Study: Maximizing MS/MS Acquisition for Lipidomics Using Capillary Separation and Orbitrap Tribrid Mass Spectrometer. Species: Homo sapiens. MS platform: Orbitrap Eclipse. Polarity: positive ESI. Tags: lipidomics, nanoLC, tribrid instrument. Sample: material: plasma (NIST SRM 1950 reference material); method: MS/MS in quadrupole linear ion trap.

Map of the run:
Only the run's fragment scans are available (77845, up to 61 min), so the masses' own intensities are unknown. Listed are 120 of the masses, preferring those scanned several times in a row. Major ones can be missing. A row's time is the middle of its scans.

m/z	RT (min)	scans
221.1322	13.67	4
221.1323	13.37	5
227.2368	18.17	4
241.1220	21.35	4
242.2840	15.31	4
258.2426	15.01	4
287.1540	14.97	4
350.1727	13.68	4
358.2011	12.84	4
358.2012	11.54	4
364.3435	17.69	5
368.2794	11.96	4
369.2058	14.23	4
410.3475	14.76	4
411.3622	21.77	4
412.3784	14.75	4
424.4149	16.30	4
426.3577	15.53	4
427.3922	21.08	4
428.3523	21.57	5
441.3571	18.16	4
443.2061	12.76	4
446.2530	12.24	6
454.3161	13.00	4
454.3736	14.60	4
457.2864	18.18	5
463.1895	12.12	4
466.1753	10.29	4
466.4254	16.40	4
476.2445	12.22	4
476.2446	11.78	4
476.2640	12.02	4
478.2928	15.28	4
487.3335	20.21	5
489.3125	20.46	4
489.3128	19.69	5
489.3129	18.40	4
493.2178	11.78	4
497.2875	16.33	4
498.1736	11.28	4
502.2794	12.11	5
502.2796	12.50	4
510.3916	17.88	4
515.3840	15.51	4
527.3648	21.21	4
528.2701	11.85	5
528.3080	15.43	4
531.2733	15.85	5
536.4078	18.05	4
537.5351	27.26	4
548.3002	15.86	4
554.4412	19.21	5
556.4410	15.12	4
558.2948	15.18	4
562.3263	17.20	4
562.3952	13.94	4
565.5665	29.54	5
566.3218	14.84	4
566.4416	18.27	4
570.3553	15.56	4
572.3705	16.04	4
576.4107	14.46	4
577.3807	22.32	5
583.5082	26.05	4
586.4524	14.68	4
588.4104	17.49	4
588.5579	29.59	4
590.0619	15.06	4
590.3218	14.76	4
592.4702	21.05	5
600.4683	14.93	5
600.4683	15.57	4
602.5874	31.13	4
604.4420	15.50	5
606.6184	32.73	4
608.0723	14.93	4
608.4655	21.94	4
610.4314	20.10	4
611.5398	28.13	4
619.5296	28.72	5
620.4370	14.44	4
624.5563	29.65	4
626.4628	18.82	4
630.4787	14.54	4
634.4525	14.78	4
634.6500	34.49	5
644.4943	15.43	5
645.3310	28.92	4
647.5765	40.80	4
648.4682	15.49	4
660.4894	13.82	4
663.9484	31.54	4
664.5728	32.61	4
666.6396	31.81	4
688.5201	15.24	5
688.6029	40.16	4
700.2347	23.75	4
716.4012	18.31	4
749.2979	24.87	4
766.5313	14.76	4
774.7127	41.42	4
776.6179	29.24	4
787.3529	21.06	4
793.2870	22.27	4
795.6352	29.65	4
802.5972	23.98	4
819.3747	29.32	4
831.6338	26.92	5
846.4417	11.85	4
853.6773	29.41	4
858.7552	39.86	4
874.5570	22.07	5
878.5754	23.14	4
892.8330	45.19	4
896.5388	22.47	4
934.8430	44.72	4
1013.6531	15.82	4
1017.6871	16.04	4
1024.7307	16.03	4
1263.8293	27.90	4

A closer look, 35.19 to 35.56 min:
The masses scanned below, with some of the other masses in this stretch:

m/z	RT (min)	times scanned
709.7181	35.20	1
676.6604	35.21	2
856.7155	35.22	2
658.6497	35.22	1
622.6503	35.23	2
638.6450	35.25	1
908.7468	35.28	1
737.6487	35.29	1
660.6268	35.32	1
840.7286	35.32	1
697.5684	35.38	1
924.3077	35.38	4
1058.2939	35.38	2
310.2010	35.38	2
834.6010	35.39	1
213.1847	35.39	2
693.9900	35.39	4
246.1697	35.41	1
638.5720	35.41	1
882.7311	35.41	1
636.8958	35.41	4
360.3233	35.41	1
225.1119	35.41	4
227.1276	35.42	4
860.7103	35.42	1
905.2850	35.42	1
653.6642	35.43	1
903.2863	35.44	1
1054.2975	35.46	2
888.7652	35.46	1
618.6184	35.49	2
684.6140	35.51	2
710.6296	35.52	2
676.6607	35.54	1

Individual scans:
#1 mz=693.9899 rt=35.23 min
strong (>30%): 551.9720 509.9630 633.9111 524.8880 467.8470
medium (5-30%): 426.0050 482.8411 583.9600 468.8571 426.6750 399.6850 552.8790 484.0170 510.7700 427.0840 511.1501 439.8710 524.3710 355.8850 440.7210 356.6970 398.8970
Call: Likely inorganic or metal-containing ion.

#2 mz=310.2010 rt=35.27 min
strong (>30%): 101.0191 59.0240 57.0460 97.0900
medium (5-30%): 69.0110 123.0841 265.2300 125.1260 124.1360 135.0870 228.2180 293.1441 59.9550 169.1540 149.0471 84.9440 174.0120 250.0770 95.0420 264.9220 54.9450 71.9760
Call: Best ion formula, uncertain: C17H28NO4+. Some main peaks are unassigned, so the spectrum may be mixed.

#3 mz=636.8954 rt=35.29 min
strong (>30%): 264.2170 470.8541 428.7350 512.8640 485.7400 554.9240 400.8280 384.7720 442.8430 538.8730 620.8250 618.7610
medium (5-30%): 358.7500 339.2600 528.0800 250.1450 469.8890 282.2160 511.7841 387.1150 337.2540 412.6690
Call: Likely inorganic or metal-containing ion.

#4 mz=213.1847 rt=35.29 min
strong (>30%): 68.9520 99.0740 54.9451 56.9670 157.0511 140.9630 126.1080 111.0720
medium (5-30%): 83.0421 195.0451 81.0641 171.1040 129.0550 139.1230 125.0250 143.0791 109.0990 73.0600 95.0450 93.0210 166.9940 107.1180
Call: No confident match or formula.

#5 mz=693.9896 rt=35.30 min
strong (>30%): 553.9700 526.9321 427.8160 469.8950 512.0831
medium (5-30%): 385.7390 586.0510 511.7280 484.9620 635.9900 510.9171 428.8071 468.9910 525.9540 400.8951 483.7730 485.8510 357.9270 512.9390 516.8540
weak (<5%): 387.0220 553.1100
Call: Likely inorganic or metal-containing ion.

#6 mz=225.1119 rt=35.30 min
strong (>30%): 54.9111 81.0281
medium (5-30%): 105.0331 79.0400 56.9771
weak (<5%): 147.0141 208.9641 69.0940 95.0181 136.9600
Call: Composition C12H17O4+; not identified further. This scan alone may not settle the call.

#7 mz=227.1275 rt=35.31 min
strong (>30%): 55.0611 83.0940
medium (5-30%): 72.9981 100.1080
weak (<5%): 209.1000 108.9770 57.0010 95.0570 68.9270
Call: Best ion formula, uncertain: C12H19O4+. This scan alone may not settle the call. Some main peaks are unassigned, so the spectrum may be mixed.

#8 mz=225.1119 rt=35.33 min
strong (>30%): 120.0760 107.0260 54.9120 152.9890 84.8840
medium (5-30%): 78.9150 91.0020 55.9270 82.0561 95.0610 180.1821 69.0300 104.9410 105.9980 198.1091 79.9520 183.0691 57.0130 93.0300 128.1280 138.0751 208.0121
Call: Composition C12H17O4+; not identified further. This scan alone may not settle the call. Some main peaks are unassigned, so the spectrum may be mixed.

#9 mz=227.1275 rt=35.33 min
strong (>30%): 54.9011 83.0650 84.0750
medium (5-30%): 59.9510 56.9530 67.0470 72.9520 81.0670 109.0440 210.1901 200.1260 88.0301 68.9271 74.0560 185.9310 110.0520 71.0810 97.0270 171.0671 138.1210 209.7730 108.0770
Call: Best ion formula, uncertain: C12H19O4+. This scan alone may not settle the call. Some main peaks are unassigned, so the spectrum may be mixed.

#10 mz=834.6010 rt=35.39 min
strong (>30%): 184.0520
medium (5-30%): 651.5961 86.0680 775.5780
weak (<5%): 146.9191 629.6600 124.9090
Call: Ion C48H85NO8P+, likely [M+H]+ of C48H84NO8P; structure open.

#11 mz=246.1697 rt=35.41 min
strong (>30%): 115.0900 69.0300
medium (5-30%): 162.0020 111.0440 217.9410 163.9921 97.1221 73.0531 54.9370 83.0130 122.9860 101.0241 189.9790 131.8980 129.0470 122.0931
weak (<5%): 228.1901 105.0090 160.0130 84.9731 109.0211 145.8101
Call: Best ion formula, uncertain: C12H24NO4+. Some main peaks are unassigned, so the spectrum may be mixed.

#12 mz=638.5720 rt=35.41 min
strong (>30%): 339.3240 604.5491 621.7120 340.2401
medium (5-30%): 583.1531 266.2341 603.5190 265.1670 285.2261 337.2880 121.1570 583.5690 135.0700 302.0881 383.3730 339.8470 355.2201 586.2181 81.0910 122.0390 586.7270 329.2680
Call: Best ion formula, uncertain: C39H76NO5+.

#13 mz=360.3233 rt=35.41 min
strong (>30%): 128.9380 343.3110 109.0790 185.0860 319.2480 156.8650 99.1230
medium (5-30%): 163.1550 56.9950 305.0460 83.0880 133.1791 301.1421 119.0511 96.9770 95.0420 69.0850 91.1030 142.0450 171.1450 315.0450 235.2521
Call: Unknown.

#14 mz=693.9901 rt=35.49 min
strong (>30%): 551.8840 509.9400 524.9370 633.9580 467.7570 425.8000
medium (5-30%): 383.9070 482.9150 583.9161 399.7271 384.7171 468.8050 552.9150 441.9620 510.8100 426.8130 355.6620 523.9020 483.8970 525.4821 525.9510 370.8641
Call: Likely inorganic or metal-containing ion.

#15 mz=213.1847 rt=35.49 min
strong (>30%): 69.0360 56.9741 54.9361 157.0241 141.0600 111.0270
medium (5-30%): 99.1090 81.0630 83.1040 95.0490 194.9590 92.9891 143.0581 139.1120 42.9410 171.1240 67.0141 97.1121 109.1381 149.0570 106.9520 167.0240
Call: Best ion formula, uncertain: C13H25O2+. Some main peaks are unassigned, so the spectrum may be mixed.

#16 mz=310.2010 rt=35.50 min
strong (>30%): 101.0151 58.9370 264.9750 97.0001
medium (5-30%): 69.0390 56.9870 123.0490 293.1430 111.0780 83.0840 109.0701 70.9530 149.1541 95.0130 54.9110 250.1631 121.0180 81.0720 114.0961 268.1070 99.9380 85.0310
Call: Best ion formula, uncertain: C17H28NO4+. Some main peaks are unassigned, so the spectrum may be mixed.

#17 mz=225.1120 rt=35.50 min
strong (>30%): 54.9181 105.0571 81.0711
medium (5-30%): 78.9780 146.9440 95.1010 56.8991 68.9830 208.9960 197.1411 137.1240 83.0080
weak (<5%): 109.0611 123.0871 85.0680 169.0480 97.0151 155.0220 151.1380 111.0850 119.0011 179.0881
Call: Composition C12H17O4+; not identified further. This scan alone may not settle the call.

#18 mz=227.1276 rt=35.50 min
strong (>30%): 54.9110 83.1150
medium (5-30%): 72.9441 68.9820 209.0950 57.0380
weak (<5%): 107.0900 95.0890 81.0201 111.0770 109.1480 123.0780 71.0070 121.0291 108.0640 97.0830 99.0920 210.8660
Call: Composition C12H19O4+; not identified further. This scan alone may not settle the call. Some main peaks are unassigned, so the spectrum may be mixed.

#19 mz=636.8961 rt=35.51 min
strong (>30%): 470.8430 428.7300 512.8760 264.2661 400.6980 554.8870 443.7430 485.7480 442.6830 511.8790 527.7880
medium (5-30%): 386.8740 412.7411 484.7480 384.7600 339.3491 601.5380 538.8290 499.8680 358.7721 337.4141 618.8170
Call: Likely inorganic or metal-containing ion.

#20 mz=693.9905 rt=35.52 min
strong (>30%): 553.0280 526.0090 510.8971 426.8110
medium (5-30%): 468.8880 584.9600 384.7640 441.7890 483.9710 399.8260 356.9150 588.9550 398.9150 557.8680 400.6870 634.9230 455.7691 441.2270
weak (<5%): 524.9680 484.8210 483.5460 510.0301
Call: Likely inorganic or metal-containing ion.

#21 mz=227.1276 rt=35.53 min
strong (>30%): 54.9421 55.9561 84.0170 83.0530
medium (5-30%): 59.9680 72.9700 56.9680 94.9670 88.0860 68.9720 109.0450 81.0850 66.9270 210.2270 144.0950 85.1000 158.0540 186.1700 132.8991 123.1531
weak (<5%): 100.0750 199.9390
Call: Composition C12H19O4+; not identified further. This scan alone may not settle the call. Some main peaks are unassigned, so the spectrum may be mixed.

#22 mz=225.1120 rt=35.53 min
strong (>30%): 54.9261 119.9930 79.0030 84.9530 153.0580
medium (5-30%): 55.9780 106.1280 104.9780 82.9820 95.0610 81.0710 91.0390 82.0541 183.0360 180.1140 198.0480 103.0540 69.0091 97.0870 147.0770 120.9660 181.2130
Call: Composition C12H17O4+; not identified further. This scan alone may not settle the call. Some main peaks are unassigned, so the spectrum may be mixed.

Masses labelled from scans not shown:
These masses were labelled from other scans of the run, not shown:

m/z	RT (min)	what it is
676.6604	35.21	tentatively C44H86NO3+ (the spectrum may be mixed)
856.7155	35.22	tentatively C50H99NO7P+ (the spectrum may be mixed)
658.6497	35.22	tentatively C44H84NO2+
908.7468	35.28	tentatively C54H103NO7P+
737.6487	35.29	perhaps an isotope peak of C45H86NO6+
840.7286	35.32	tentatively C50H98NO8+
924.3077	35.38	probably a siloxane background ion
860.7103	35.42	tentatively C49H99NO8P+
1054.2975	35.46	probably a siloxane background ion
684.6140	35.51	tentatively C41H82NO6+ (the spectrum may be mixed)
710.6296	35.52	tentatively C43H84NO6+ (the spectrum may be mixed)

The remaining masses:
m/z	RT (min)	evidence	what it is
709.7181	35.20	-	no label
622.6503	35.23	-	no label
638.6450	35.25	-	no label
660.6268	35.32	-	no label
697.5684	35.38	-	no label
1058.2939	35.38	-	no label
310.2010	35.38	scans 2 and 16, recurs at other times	tentatively C17H28NO4+ (the spectrum may be mixed) (perhaps background, or a peak's tail)
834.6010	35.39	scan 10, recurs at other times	probably C48H84NO8P [M+H]+ (perhaps background, or a peak's tail)
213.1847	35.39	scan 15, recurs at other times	tentatively C13H25O2+ (the spectrum may be mixed) (perhaps background, or a peak's tail)
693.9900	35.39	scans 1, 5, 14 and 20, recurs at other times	probably an inorganic or metal-containing ion (perhaps background, or a peak's tail)
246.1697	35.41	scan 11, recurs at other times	tentatively C12H24NO4+ (the spectrum may be mixed) (perhaps background, or a peak's tail)
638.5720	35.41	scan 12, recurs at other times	tentatively C39H76NO5+ (perhaps background, or a peak's tail)
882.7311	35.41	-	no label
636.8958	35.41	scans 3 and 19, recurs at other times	probably an inorganic or metal-containing ion (perhaps background, or a peak's tail)
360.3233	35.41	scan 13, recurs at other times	no label (perhaps background, or a peak's tail)
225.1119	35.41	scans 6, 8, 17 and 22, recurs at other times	probably C12H17O4+ (perhaps background, or a peak's tail)
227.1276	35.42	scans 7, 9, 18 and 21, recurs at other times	tentatively C12H19O4+ (the spectrum may be mixed) (perhaps background, or a peak's tail)
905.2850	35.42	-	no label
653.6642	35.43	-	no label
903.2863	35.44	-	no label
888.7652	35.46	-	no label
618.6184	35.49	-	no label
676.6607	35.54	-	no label